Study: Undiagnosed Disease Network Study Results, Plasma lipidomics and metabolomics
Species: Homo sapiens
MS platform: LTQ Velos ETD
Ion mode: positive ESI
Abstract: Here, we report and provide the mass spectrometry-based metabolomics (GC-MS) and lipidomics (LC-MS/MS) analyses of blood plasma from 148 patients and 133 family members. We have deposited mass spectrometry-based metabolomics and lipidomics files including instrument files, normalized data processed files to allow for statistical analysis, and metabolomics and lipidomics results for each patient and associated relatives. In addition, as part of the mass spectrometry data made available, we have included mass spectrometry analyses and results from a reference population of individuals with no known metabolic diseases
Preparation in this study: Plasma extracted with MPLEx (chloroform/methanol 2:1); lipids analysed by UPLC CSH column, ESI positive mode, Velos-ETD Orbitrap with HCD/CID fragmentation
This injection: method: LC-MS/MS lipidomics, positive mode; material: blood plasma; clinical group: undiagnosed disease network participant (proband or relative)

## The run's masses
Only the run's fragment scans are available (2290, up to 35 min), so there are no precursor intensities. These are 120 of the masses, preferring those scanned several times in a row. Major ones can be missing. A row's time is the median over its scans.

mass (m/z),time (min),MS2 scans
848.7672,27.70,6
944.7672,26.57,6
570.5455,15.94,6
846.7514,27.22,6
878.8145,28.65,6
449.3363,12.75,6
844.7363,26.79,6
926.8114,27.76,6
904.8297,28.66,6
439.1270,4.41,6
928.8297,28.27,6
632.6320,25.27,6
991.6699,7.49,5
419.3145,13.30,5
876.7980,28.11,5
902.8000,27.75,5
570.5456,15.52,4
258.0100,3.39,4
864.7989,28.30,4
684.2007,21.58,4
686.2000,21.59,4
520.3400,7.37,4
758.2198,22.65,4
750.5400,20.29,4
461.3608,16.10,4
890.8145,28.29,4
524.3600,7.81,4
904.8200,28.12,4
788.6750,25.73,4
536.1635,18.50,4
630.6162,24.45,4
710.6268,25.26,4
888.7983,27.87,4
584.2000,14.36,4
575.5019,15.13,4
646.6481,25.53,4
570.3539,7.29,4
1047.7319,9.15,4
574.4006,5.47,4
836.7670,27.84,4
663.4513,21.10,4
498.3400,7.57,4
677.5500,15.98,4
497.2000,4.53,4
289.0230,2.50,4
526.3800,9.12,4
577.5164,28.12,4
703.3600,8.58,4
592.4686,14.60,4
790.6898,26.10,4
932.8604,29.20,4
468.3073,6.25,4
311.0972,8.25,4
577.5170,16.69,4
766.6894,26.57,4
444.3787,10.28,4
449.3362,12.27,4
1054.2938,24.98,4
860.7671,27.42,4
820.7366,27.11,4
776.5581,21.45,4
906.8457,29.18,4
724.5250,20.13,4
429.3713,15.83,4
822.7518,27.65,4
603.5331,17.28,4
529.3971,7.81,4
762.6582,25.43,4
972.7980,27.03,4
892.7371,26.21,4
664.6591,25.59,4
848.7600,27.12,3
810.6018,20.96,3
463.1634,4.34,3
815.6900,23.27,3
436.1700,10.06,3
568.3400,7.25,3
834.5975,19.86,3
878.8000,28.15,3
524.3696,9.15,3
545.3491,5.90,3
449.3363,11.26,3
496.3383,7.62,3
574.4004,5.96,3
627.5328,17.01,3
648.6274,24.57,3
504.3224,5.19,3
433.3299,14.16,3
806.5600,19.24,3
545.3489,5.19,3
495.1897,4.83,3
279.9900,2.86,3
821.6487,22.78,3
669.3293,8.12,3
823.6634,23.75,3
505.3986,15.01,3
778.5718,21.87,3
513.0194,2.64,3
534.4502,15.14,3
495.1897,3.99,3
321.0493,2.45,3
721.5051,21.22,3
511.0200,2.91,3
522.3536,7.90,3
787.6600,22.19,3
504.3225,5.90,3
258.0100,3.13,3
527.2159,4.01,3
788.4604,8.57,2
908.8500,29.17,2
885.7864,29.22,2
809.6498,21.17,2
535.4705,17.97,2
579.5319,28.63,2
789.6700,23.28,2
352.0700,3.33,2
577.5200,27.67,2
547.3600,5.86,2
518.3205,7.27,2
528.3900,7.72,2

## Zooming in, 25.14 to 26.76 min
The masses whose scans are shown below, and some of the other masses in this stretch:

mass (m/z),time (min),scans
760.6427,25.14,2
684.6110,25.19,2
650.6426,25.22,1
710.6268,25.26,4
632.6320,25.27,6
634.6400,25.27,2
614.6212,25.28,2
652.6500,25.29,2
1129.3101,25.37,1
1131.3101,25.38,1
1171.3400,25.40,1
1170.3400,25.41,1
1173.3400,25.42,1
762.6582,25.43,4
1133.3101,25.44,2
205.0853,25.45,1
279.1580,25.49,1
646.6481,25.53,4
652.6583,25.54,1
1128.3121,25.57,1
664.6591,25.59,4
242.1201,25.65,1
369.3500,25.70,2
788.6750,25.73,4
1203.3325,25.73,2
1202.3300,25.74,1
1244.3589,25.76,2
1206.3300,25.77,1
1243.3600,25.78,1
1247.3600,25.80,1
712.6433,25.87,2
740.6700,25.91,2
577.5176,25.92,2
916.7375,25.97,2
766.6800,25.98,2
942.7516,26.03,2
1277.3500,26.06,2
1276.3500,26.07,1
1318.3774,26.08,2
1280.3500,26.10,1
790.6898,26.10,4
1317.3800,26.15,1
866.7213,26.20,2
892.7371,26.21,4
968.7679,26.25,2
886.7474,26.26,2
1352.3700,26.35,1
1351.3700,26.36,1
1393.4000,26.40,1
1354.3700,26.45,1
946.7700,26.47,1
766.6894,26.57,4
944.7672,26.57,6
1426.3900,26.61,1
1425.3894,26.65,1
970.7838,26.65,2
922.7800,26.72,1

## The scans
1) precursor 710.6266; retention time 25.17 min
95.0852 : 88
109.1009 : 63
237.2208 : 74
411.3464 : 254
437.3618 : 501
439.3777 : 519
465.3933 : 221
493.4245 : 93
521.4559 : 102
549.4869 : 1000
triacylglycerol; TG 40:1; C43H80O6; [M+NH4]+.
Peak assignments:
- 95.0852 = C7H11+
- 109.1009 = C8H13+
- 237.2208 = C16H29O+
- 411.3464 = C25H47O4+
- 437.3618 = C27H49O4+
- 439.3777 = C27H51O4+
- 465.3933 = C29H53O4+
- 493.4245 = C31H57O4+
- 521.4559 = C33H61O4+
- 549.4869 = C35H65O4+

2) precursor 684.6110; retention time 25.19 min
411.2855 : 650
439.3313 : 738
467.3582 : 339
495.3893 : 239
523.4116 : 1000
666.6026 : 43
Ion formula probably C41H82NO6+. This scan alone may not settle the call. Much of the strong signal is not assigned to this ion.

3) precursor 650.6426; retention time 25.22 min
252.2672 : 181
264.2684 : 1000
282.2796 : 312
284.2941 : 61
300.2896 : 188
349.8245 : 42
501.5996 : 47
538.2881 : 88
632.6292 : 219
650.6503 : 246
Fragments are those of a ceramide. Mass fits Cer 18:1;O2/24:0, C42H83NO3, as [M+H]+.
Peak assignments:
- 252.2672 = C17H34N+
- 264.2684 = C18H34N+
- 282.2796 = C18H36NO+
- 284.2941 = C18H38NO+
- 300.2896 = C18H38NO2+
- 650.6503 = C42H84NO3+ (precursor)

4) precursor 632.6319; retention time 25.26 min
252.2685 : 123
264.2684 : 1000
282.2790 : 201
Elutes with scan 3, and the two masses fit one molecule, C42H83NO3, as [M+H]+ there and [M+H-H2O]+ here. The ion is then C42H82NO2+.
Peak assignments:
- 252.2685 = C17H34N+
- 264.2684 = C18H34N+
- 282.2790 = C18H36NO+

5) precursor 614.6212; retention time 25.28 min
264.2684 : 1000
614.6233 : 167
Tentatively the lipid Cer 42:1;O2 (C42H83NO3, [M+H-2H2O]+). Confidence 0.59.
Peak assignments:
- 264.2684 = C18H34N+
- 614.6233 = C42H80NO+ (precursor)

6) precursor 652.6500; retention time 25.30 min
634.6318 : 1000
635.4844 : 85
Ion formula probably C42H84NO3+. What was isolated is the M+2 isotope of that ion.

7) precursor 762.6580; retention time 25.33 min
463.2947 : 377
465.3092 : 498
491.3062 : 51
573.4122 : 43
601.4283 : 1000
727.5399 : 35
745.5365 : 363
The ion is C47H88NO6+. This scan alone may not settle the call. Much of the strong signal is not assigned to this ion.

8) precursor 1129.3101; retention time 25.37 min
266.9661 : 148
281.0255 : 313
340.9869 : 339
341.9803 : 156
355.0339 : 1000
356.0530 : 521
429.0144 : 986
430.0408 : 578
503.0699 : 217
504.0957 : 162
Reads as siloxane background ion. This scan alone may not settle the call. Confidence 0.93.

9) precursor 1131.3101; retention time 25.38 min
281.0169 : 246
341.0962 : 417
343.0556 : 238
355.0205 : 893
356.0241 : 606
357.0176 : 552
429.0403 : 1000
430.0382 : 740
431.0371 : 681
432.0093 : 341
Reads as siloxane background ion. This scan alone may not settle the call. Confidence 0.93.

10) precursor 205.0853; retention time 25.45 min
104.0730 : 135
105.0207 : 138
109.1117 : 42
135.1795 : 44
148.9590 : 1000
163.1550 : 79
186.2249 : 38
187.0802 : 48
The ion is C12H13O3+. May be an in-source fragment. Much of the strong signal is not assigned to this ion.

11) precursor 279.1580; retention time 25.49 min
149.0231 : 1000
Ion C16H23O4+, likely [M+H]+ of C16H22O4; structure open. Confidence 0.78.
Chance of each structure for C16H22O4 [M+H]+:
- Dibutyl phthalate, CCCCOC(=O)c1ccccc1C(=O)OCCCC, p=0.27
- Octyl hydrogen phthalate, CCCCCCCCOC(=O)c1ccccc1C(=O)O, p=0.06
- Diisobutyl phthalate, CC(C)COC(=O)c1ccccc1C(=O)OCC(C)C, p=0.06
- none of these, p=0.61
Peak assignments:
- 149.0231 = C8H5O3+

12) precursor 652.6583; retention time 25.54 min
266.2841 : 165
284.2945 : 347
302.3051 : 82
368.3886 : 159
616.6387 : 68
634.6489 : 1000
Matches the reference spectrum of Cer 42:0;O2: C42H85NO3, ion [M+H]+. Only the total of carbons and double bonds is known.
Peak assignments:
- 266.2841 = C18H36N+
- 284.2945 = C18H38NO+
- 302.3051 = C18H40NO2+
- 368.3886 = C24H50NO+
- 616.6387 = C42H82NO+
- 634.6489 = C42H84NO2+

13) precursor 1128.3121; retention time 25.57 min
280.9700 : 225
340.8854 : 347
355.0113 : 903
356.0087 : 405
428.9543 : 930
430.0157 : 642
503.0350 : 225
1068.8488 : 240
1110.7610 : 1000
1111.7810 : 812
Reads as siloxane background ion. This scan alone may not settle the call. Confidence 0.93.

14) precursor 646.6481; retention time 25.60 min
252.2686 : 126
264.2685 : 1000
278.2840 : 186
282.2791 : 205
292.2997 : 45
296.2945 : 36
Fragments are those of a ceramide. Mass fits Cer 18:1;O2/25:0, C43H85NO3, as [M+H-H2O]+.
Peak assignments:
- 252.2686 = C17H34N+
- 264.2685 = C18H34N+
- 278.2840 = C19H36N+
- 282.2791 = C18H36NO+
- 292.2997 = C20H38N+

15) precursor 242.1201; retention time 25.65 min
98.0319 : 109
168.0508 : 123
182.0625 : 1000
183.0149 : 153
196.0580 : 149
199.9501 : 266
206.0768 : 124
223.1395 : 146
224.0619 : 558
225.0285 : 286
Ion formula probably C12H20NO2S+. Much of the strong signal is not assigned to this ion.

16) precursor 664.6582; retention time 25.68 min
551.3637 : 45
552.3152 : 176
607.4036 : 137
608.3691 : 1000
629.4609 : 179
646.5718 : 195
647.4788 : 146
The ion is C43H86NO3+. This scan alone may not settle the call. Much of the strong signal is not assigned to this ion.

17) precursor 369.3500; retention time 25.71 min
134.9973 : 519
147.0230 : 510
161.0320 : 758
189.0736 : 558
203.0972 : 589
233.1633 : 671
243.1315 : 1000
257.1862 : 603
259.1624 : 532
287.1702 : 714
The ion is C27H45+. This scan alone may not settle the call. Much of the strong signal is not assigned to this ion.

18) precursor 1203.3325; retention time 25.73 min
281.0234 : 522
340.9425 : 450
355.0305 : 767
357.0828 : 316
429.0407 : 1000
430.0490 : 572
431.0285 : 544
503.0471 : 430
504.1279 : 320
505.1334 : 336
Reads as siloxane background ion. This scan alone may not settle the call. Confidence 0.93.

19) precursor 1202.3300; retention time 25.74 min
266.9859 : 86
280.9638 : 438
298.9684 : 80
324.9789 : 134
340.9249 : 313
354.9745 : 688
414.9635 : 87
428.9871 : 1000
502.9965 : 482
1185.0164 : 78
Reads as siloxane background ion. This scan alone may not settle the call. Confidence 0.93.

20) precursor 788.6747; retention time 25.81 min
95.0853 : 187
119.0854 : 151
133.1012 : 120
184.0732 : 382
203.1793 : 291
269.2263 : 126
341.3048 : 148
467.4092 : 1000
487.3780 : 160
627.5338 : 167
Level 3: TG 46:4 | C49H86O6 | [M+NH4]+.
Peak assignments:
- 95.0853 = C7H11+
- 119.0854 = C9H11+
- 133.1012 = C10H13+
- 203.1793 = C15H23+
- 269.2263 = C20H29+
- 341.3048 = C21H41O3+
- 467.4092 = C29H55O4+
- 487.3780 = C31H51O4+
- 627.5338 = C41H71O4+

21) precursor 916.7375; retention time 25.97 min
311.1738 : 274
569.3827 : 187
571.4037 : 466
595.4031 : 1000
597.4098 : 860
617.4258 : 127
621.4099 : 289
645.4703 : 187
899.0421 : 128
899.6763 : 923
The ion is C59H98NO6+. This scan alone may not settle the call.

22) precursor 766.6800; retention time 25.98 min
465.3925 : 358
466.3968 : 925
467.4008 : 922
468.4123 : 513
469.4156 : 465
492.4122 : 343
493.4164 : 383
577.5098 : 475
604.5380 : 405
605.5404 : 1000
Formula: undetermined. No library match.

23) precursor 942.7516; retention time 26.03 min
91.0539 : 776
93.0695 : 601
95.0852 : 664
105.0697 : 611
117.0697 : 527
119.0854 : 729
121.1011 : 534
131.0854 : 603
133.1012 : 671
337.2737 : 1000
Lipid: TG 58:11 (C61H96O6, [M+NH4]+).
Peak assignments:
- 91.0539 = C7H7+
- 93.0695 = C7H9+
- 95.0852 = C7H11+
- 105.0697 = C8H9+
- 117.0697 = C9H9+
- 119.0854 = C9H11+
- 121.1011 = C9H13+
- 131.0854 = C10H11+
- 133.1012 = C10H13+
- 337.2737 = C21H37O3+

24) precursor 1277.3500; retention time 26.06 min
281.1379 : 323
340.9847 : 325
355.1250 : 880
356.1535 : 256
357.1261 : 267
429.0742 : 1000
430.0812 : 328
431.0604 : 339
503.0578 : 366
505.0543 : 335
Reads as siloxane background ion. This scan alone may not settle the call. Confidence 0.93.

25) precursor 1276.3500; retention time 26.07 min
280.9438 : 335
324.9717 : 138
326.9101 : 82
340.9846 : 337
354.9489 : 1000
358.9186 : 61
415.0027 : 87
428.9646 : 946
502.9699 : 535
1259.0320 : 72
Reads as siloxane background ion. This scan alone may not settle the call. Confidence 0.93.

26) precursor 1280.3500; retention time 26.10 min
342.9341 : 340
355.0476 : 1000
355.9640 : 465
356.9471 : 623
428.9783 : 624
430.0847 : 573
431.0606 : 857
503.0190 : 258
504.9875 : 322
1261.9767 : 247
Reads as siloxane background ion. This scan alone may not settle the call. Confidence 0.93.

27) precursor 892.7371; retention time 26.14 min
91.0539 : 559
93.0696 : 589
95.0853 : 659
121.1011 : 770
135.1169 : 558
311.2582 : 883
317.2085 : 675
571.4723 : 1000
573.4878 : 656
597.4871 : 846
triacylglycerol; TG 54:8; C57H94O6; [M+NH4]+.
Peak assignments:
- 91.0539 = C7H7+
- 93.0696 = C7H9+
- 95.0853 = C7H11+
- 121.1011 = C9H13+
- 135.1169 = C10H15+
- 311.2582 = C19H35O3+
- 571.4723 = C37H63O4+
- 573.4878 = C37H65O4+
- 597.4871 = C39H65O4+

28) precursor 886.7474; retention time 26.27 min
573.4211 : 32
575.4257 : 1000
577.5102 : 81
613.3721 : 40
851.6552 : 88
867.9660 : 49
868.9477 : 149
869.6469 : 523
Ion formula probably C55H100NO7+. This scan alone may not settle the call.

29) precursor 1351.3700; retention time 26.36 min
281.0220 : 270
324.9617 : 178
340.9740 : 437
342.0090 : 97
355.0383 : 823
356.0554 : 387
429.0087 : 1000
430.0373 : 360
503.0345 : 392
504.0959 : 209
Reads as siloxane background ion. This scan alone may not settle the call. Confidence 0.93.

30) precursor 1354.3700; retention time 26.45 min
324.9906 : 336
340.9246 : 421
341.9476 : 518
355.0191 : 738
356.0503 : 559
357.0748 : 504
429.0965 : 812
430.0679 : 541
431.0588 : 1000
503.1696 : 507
Reads as siloxane background ion. This scan alone may not settle the call. Confidence 0.93.

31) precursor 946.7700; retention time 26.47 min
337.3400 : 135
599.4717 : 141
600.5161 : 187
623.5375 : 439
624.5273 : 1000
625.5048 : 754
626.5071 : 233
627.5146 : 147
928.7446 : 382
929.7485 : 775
Ion formula probably C61H102NO6+. What was isolated is the M+2 isotope of that ion. Confidence 0.72.

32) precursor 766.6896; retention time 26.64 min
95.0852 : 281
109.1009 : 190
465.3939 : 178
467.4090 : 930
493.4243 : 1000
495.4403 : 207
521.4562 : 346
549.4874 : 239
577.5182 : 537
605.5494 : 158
Level 3: TG 44:1 | C47H88O6 | [M+NH4]+.
Peak assignments:
- 95.0852 = C7H11+
- 109.1009 = C8H13+
- 465.3939 = C29H53O4+
- 467.4090 = C29H55O4+
- 493.4243 = C31H57O4+
- 495.4403 = C31H59O4+
- 521.4562 = C33H61O4+
- 549.4874 = C35H65O4+
- 577.5182 = C37H69O4+
- 605.5494 = C39H73O4+

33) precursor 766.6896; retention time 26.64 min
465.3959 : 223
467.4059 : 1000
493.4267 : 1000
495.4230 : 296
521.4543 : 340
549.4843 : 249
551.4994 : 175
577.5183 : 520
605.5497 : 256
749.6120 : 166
Level 3: TG 44:1 | C47H88O6 | [M+NH4]+. Only the total of carbons and double bonds is known.
Peak assignments:
- 521.4543 = C33H61O4+
- 577.5183 = C37H69O4+
- 605.5497 = C39H73O4+

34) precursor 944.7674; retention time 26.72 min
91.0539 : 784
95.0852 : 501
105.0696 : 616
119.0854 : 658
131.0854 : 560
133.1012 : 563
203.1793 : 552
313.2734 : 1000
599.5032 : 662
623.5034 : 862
triacylglycerol; TG 58:10; C61H98O6; [M+NH4]+.
Peak assignments:
- 91.0539 = C7H7+
- 95.0852 = C7H11+
- 105.0696 = C8H9+
- 119.0854 = C9H11+
- 131.0854 = C10H11+
- 133.1012 = C10H13+
- 203.1793 = C15H23+
- 313.2734 = C19H37O3+
- 599.5032 = C39H67O4+
- 623.5034 = C41H67O4+

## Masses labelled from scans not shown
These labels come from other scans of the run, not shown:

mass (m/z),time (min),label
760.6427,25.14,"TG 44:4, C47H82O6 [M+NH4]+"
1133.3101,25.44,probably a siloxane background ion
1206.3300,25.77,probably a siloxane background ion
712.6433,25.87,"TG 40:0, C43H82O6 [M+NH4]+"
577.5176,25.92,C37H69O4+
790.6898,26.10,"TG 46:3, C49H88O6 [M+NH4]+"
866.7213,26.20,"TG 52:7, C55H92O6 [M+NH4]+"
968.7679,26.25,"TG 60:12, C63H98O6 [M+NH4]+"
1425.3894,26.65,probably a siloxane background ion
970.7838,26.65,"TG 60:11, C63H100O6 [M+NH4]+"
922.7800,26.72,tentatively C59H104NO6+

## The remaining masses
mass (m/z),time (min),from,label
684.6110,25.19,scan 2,tentatively C41H82NO6+ (the spectrum may be mixed)
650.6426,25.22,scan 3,"Cer 18:1;O2/24:0, C42H83NO3 [M+H]+"
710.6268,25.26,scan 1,"TG 40:1, C43H80O6 [M+NH4]+"
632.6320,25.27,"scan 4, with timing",probably [M+H-H2O]+ of the molecule that gives 650.6426 (Cer 18:1;O2/24:0)
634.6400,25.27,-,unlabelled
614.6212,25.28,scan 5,"tentatively Cer 42:1;O2, C42H83NO3 [M+H-2H2O]+"
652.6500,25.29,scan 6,perhaps an isotope peak of C42H84NO3+
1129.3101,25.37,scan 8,probably a siloxane background ion
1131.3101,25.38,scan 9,probably a siloxane background ion
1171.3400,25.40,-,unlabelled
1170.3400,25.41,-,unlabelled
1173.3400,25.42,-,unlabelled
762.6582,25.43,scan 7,probably C47H88NO6+ (the spectrum may be mixed)
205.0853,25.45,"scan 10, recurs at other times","probably C12H13O3+ (the spectrum may be mixed) (perhaps background, or a peak's tail)"
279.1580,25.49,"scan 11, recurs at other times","probably C16H22O4 [M+H]+ (perhaps background, or a peak's tail)"
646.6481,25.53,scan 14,"Cer 18:1;O2/25:0, C43H85NO3 [M+H-H2O]+"
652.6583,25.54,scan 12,"putatively Cer 42:0;O2, C42H85NO3 [M+H]+"
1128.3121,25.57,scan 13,probably a siloxane background ion
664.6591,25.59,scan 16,probably C43H86NO3+ (the spectrum may be mixed)
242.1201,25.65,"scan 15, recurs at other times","tentatively C12H20NO2S+ (the spectrum may be mixed) (perhaps background, or a peak's tail)"
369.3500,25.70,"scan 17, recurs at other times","probably C27H45+ (the spectrum may be mixed) (perhaps background, or a peak's tail)"
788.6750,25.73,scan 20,"TG 46:4, C49H86O6 [M+NH4]+"
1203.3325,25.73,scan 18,probably a siloxane background ion
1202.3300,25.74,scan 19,probably a siloxane background ion
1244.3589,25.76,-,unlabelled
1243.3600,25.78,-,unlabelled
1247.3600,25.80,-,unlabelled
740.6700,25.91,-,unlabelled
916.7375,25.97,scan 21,probably C59H98NO6+
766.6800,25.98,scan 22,unlabelled
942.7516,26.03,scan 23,"TG 58:11, C61H96O6 [M+NH4]+"
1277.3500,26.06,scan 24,probably a siloxane background ion
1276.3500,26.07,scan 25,probably a siloxane background ion
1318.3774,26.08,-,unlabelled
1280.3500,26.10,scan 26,probably a siloxane background ion
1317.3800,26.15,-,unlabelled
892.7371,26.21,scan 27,"TG 54:8, C57H94O6 [M+NH4]+"
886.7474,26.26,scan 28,tentatively C55H100NO7+
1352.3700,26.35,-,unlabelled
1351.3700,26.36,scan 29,probably a siloxane background ion
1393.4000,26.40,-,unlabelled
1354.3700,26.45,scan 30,probably a siloxane background ion
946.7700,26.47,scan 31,perhaps an isotope peak of C61H102NO6+
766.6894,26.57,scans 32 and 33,"TG 44:1, C47H88O6 [M+NH4]+"
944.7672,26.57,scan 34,"TG 58:10, C61H98O6 [M+NH4]+"
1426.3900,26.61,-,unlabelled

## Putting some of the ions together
- At 25.22 min, 2 masses probably come from one molecule, Cer 18:1;O2/24:0 (C42H83NO3): 650.6426 [M+H]+ and 632.6320 [M+H-H2O]+.